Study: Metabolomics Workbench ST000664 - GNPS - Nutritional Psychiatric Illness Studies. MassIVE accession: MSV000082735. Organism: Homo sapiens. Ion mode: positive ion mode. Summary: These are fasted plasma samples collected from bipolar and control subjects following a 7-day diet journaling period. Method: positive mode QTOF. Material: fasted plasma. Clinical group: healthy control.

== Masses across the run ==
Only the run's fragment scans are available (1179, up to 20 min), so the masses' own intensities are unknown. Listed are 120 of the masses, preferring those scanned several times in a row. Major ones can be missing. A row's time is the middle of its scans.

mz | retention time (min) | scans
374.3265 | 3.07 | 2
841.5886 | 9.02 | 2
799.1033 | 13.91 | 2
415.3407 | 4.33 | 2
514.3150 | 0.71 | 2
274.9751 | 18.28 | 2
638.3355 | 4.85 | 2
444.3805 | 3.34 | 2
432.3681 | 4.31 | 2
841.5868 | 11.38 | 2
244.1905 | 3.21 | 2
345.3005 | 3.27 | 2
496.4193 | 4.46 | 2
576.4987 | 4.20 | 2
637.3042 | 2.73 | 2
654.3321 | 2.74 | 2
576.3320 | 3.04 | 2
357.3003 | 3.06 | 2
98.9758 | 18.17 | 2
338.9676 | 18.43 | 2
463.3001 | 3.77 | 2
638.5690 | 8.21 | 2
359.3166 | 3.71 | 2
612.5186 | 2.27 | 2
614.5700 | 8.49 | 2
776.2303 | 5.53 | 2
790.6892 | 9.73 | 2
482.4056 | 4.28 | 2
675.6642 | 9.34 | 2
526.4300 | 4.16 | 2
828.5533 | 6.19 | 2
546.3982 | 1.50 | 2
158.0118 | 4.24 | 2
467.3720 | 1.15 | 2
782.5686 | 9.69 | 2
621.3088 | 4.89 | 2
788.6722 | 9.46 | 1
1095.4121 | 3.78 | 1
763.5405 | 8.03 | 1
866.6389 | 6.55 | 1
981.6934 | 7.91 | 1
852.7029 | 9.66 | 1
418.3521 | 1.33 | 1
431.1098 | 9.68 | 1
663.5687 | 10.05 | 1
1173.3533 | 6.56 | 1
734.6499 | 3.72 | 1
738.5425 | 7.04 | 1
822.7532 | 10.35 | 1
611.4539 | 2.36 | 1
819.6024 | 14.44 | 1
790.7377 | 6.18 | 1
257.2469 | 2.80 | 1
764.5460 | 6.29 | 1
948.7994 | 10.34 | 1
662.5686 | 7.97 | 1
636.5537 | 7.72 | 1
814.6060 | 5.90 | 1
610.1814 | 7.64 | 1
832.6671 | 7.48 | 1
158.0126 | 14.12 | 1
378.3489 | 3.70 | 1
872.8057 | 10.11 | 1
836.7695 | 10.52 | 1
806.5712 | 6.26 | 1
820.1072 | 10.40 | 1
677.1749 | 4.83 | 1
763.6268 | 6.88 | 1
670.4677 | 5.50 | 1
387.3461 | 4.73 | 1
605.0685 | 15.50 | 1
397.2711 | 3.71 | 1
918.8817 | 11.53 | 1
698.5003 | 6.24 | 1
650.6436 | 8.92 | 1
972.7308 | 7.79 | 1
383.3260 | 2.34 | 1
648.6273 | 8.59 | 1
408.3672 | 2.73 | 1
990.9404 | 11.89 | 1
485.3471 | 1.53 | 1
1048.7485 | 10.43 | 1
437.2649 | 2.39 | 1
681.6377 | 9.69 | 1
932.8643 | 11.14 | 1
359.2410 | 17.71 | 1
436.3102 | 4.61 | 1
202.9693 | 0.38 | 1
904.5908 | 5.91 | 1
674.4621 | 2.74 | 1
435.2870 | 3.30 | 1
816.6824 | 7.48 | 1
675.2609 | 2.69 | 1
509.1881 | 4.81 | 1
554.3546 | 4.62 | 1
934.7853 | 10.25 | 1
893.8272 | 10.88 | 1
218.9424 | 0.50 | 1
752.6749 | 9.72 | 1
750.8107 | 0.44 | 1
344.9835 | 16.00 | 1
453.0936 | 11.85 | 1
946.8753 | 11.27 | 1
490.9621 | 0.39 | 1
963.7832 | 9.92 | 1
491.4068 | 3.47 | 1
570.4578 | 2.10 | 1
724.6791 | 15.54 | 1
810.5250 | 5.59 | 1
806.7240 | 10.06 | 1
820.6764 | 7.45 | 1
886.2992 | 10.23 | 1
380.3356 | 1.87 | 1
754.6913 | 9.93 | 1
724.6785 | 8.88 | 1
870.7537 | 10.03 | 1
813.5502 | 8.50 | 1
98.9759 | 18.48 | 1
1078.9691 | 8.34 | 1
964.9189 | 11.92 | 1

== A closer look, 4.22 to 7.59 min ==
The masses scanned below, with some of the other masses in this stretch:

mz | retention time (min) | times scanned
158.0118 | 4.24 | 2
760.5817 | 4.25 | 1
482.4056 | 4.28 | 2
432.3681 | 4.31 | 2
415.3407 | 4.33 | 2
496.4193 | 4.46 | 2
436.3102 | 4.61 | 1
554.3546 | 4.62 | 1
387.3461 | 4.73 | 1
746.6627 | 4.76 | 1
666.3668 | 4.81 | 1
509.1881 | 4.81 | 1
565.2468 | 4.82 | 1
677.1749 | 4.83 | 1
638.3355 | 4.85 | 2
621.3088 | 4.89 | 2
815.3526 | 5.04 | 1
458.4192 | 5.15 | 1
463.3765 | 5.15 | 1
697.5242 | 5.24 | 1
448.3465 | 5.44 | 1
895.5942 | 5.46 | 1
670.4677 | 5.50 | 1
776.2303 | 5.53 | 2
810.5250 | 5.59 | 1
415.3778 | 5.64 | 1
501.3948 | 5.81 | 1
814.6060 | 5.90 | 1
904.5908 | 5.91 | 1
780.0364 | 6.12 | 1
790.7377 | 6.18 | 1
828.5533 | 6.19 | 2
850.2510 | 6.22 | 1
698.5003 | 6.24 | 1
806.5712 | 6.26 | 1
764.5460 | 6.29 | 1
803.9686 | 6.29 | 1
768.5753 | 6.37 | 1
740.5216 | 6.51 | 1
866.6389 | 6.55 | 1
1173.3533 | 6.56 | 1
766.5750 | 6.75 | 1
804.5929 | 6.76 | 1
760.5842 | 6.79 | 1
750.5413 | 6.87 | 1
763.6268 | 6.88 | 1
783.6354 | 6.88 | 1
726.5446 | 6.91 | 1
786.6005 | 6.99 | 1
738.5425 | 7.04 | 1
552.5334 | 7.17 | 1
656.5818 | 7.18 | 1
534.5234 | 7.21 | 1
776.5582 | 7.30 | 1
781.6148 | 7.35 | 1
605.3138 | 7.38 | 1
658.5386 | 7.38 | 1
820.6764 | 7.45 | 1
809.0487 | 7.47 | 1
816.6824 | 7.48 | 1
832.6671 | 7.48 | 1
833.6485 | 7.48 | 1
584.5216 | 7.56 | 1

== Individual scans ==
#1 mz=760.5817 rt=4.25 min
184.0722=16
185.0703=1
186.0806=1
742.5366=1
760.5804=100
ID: C42H83NO8P+; most likely C42H82NO8P as [M+H]+. No structure assigned. Estimated probability 0.92.
Peak assignments: 184.0722 C5H15NO4P+; 760.5804 C42H83NO8P+ precursor

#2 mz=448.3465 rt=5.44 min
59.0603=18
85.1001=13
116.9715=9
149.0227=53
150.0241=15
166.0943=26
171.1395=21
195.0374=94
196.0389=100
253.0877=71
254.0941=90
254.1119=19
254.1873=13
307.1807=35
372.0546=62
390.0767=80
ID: Fragments with one fitting formula: 85.1001 C6H13+, 59.0603 C2H7N2+. No confident formula. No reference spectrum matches.

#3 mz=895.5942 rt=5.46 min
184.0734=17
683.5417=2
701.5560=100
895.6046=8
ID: Tentative composition C45H88N2O13P+. Another ion of the same compound would help confirm this. Estimated probability 0.66.
Peak assignments: 184.0734 C5H15NO4P+; 895.6046 C45H88N2O13P+ precursor

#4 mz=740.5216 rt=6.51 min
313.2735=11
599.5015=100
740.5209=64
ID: Composition C41H75NO8P+; not identified further. Estimated probability 1.00.
Peak assignments: 313.2735 C19H37O3+; 599.5015 C39H67O4+; 740.5209 C41H75NO8P+ precursor

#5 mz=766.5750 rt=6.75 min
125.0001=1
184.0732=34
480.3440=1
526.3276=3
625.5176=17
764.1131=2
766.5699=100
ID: [M+H]+ of PC O-36:5, C44H80NO7P (rule-based lipid annotation). Only the total of carbons and double bonds is known.
Peak assignments: 184.0732 C5H15NO4P+; 526.3276 C28H49NO6P+; 766.5699 C44H81NO7P+ precursor

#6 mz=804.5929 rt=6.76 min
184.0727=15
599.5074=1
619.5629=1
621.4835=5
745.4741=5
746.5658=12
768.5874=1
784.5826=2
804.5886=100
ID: Precursor ion composition C47H83NO7P+; no structure assigned.
Peak assignments: 184.0727 C5H15NO4P+; 599.5074 C39H67O4+; 621.4835 C34H70O7P+; 746.5658 C45H79O6P+•; 804.5886 C47H83NO7P+ precursor

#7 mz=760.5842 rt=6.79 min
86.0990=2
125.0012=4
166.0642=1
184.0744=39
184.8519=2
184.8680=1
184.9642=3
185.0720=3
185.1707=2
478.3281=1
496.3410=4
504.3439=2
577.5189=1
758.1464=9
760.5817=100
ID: [M+H]+ of PC 34:1, C42H82NO8P (rule-based lipid annotation).
Peak assignments: 184.0744 C5H15NO4P+; 496.3410 C24H51NO7P+; 504.3439 C26H51NO6P+; 760.5817 C42H83NO8P+ precursor

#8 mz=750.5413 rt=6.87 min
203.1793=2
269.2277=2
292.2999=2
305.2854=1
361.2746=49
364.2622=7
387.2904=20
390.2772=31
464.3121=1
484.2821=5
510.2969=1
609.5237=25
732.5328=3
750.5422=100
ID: C43H77NO7P+; most likely C43H76NO7P as [M+H]+. No structure assigned. Estimated probability 0.99.
Peak assignments: 203.1793 C15H23+; 361.2746 C23H37O3+; 387.2904 C25H39O3+; 484.2821 C25H43NO6P+; 609.5237 C41H69O3+; 732.5328 C43H75NO6P+; 750.5422 C43H77NO7P+ precursor

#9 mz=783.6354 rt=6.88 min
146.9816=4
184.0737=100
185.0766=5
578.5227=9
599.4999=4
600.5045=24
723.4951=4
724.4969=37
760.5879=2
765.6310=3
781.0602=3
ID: C45H88N2O6P+; most likely C45H87N2O6P as [M+H]+. No structure assigned. Estimated probability 0.98.
Peak assignments: 184.0737 C5H15NO4P+

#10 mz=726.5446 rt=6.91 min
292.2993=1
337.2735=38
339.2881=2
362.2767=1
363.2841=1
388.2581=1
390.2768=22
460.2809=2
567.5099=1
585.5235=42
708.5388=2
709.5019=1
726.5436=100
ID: Lipid PE O-36:4 (C41H76NO7P, [M+H]+); chains and positions are not fixed. Estimated probability 0.99.
Peak assignments: 337.2735 C21H37O3+; 339.2881 C21H39O3+; 460.2809 C23H43NO6P+; 585.5235 C39H69O3+; 726.5436 C41H77NO7P+ precursor

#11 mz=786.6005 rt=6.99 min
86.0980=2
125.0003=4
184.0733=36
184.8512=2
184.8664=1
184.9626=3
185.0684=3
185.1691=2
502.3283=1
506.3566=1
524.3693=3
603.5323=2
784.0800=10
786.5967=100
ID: [M+H]+ of PC 36:2, C44H84NO8P (rule-based lipid annotation). Only the total of carbons and double bonds is known.
Peak assignments: 125.0003 C2H6O4P+; 184.0733 C5H15NO4P+; 524.3693 C26H55NO7P+; 603.5323 C39H71O4+; 786.5967 C44H85NO8P+ precursor

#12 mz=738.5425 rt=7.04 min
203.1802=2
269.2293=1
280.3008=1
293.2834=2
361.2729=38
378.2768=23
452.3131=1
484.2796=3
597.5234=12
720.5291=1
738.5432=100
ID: C42H77NO7P+; most likely C42H76NO7P as [M+H]+. No structure assigned. Estimated probability 0.99.
Peak assignments: 203.1802 C15H23+; 293.2834 C20H37O+; 361.2729 C23H37O3+; 484.2796 C25H43NO6P+; 597.5234 C40H69O3+; 738.5432 C42H77NO7P+ precursor

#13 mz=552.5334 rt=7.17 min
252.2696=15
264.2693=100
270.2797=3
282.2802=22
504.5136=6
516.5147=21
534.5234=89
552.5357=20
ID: The fragments point to ceramide: Cer 18:1;O2/17:0, C35H69NO3, [M+H]+.
Peak assignments: 252.2696 C17H34N+; 264.2693 C18H34N+; 282.2802 C18H36NO+; 504.5136 C34H66NO+; 516.5147 C35H66NO+; 534.5234 C35H68NO2+; 552.5357 C35H70NO3+ precursor

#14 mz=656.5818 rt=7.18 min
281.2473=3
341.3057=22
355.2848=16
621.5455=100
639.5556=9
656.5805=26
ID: Tentative composition C39H78NO6+.
Peak assignments: 341.3057 C21H41O3+; 355.2848 C21H39O4+; 621.5455 C39H73O5+; 639.5556 C39H75O6+; 656.5805 C39H78NO6+ precursor

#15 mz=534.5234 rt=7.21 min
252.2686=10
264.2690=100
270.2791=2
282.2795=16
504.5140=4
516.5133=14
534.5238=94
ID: Appears at about the same time as scan 13, and the two masses fit one molecule, C35H69NO3, as [M+H]+ there and [M+H-H2O]+ here. That would make the ion C35H68NO2+.
Peak assignments: 252.2686 C17H34N+; 264.2690 C18H34N+; 282.2795 C18H36NO+; 504.5140 C34H66NO+; 516.5133 C35H66NO+; 534.5238 C35H68NO2+ precursor

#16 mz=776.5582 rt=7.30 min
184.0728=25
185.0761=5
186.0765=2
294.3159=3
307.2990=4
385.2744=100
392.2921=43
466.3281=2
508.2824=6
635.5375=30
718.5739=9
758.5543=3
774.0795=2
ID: Composition C45H79NO7P+; not identified further. Estimated probability 1.00.
Peak assignments: 184.0728 C5H15NO4P+; 307.2990 C21H39O+; 392.2921 C20H43NO4P+; 508.2824 C27H43NO6P+

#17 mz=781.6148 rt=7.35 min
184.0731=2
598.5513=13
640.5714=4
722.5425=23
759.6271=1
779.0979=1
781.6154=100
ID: C43H87N2NaO6P+; most likely C43H87N2O6P as [M+Na]+. No structure assigned. Estimated probability 0.90.
Peak assignments: 640.5714 C42H74NO3+; 722.5425 C40H78NNaO6P+; 781.6154 C43H87N2NaO6P+ precursor

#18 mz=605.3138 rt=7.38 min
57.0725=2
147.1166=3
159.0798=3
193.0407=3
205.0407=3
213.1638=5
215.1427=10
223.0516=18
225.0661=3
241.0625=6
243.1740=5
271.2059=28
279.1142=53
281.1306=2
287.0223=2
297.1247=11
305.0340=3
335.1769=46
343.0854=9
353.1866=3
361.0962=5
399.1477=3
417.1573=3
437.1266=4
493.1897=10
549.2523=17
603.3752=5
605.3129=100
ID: Formula C33H50O6P2, ion [M+H]+. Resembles Bis (2,4-di-tert-butylphenyl) pentaerythritol diphosphite (CC(C)(C)c1ccc(OP2OCC3(CO2)COP(Oc2ccc(C(C)(C)C)cc2C(C)(C)C)OC3)c(C(C)(C)C)c1) but not peak for peak; possibly an isomer.
Peak assignments: 159.0798 C11H11O+; 213.1638 C16H21+; 215.1427 C15H19O+; 223.0516 C11H12O3P+; 243.1740 C17H23O+; 271.2059 C19H27O+; 605.3129 C33H51O6P2+ precursor

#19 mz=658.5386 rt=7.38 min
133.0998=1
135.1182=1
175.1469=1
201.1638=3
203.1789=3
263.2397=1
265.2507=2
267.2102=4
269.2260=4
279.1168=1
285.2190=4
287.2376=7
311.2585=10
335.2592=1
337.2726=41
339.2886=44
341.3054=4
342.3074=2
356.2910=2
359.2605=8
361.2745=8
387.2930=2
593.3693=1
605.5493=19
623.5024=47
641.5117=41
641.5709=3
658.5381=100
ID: Lipid: DG 38:6 (C41H68O5, [M+NH4]+).
Peak assignments: 201.1638 C15H21+; 203.1789 C15H23+; 267.2102 C20H27+; 269.2260 C20H29+; 287.2376 C20H31O+; 311.2585 C19H35O3+; 337.2726 C21H37O3+; 339.2886 C21H39O3+; 341.3054 C21H41O3+; 361.2745 C23H37O3+; 623.5024 C41H67O4+; 641.5117 C41H69O5+; 658.5381 C41H72NO5+ precursor

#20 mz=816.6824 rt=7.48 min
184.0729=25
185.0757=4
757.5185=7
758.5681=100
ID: Tentative composition C47H95NO7P+.

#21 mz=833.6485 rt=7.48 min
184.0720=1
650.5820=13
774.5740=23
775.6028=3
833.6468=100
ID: Lipid SM 42:3;O2 (C47H91N2O6P, [M+Na]+); chains and positions are not fixed. Estimated probability 0.97.
Peak assignments: 774.5740 C44H82NNaO6P+; 775.6028 C45H85NaO6P+; 833.6468 C47H91N2NaO6P+ precursor

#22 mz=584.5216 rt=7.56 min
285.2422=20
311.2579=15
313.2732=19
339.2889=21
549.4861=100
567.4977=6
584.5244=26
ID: [M+NH4]+ of DG 32:1, C35H66O5 (rule-based lipid annotation).
Peak assignments: 285.2422 C17H33O3+; 311.2579 C19H35O3+; 313.2732 C19H37O3+; 339.2889 C21H39O3+; 549.4861 C35H65O4+; 567.4977 C35H67O5+; 584.5244 C35H70NO5+ precursor

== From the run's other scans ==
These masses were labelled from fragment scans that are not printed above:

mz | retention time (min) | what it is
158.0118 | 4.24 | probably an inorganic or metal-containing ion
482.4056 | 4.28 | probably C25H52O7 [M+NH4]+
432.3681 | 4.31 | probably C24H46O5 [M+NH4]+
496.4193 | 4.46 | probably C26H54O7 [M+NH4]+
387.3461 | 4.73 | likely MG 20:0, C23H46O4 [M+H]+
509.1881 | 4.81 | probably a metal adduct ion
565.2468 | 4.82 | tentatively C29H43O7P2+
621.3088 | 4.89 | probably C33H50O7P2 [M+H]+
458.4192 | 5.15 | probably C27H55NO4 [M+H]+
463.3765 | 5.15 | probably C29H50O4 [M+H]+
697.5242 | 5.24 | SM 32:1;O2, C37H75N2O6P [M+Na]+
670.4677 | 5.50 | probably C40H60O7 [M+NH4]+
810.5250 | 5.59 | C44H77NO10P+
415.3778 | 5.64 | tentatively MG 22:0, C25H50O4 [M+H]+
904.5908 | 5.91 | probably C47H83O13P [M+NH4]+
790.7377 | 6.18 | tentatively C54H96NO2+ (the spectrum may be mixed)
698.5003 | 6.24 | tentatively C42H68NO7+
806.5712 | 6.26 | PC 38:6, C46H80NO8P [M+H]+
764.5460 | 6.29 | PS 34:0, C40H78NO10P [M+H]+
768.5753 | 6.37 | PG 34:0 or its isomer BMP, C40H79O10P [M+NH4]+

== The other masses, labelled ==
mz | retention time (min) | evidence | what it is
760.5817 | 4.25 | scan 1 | probably C42H82NO8P [M+H]+
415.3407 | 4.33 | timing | probably [M+H]+ of the molecule that gives 432.3681 (C24H46O5)
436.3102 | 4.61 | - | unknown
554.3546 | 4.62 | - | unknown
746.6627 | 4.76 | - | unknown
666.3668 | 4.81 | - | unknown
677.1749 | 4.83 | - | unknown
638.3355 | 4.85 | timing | probably [M+NH4]+ of the molecule that gives 621.3088 (C33H50O7P2)
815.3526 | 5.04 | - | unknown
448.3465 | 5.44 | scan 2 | unknown
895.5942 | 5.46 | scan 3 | tentatively C45H88N2O13P+
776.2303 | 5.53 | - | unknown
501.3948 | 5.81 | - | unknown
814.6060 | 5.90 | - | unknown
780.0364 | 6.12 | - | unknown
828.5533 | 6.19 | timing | probably [M+Na]+ of the molecule that gives 806.5712 (PC 38:6)
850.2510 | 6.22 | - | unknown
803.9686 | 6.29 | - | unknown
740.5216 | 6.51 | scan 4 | C41H75NO8P+
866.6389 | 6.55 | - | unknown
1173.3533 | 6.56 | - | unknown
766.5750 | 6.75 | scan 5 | PC O-36:5, C44H80NO7P [M+H]+
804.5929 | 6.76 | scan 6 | C47H83NO7P+
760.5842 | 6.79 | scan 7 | PC 34:1, C42H82NO8P [M+H]+
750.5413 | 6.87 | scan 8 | probably C43H76NO7P [M+H]+
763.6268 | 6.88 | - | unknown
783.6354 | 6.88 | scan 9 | probably C45H87N2O6P [M+H]+
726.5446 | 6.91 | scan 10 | PE O-36:4, C41H76NO7P [M+H]+
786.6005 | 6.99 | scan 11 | PC 36:2, C44H84NO8P [M+H]+
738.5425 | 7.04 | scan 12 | probably C42H76NO7P [M+H]+
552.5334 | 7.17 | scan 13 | Cer 18:1;O2/17:0, C35H69NO3 [M+H]+
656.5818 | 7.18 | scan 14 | tentatively C39H78NO6+
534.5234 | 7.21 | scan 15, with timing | probably [M+H-H2O]+ of the molecule that gives 552.5334 (Cer 18:1;O2/17:0)
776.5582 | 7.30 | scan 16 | C45H79NO7P+
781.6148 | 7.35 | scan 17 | probably C43H87N2O6P [M+Na]+
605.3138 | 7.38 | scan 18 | tentatively Bis (2,4-di-tert-butylphenyl) pentaerythritol diphosphite or an isomer, C33H50O6P2 [M+H]+, usually a lab contaminant
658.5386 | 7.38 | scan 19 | DG 38:6, C41H68O5 [M+NH4]+
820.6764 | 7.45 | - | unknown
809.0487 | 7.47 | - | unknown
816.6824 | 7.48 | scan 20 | tentatively C47H95NO7P+
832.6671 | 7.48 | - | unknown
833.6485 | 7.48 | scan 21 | SM 42:3;O2, C47H91N2O6P [M+Na]+
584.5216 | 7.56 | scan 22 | DG 32:1, C35H66O5 [M+NH4]+

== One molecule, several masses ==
- At 4.31 min, 2 masses probably come from one molecule, C24H46O5: 432.3681 [M+NH4]+ and 415.3407 [M+H]+.
- At 4.89 min, 2 masses probably come from one molecule, C33H50O7P2: 621.3088 [M+H]+ and 638.3355 [M+NH4]+.
- At 6.26 min, 2 masses probably come from one molecule, PC 38:6 (C46H80NO8P): 806.5712 [M+H]+ and 828.5533 [M+Na]+.
- At 7.17 min, 2 masses probably come from one molecule, Cer 18:1;O2/17:0 (C35H69NO3): 552.5334 [M+H]+ and 534.5234 [M+H-H2O]+.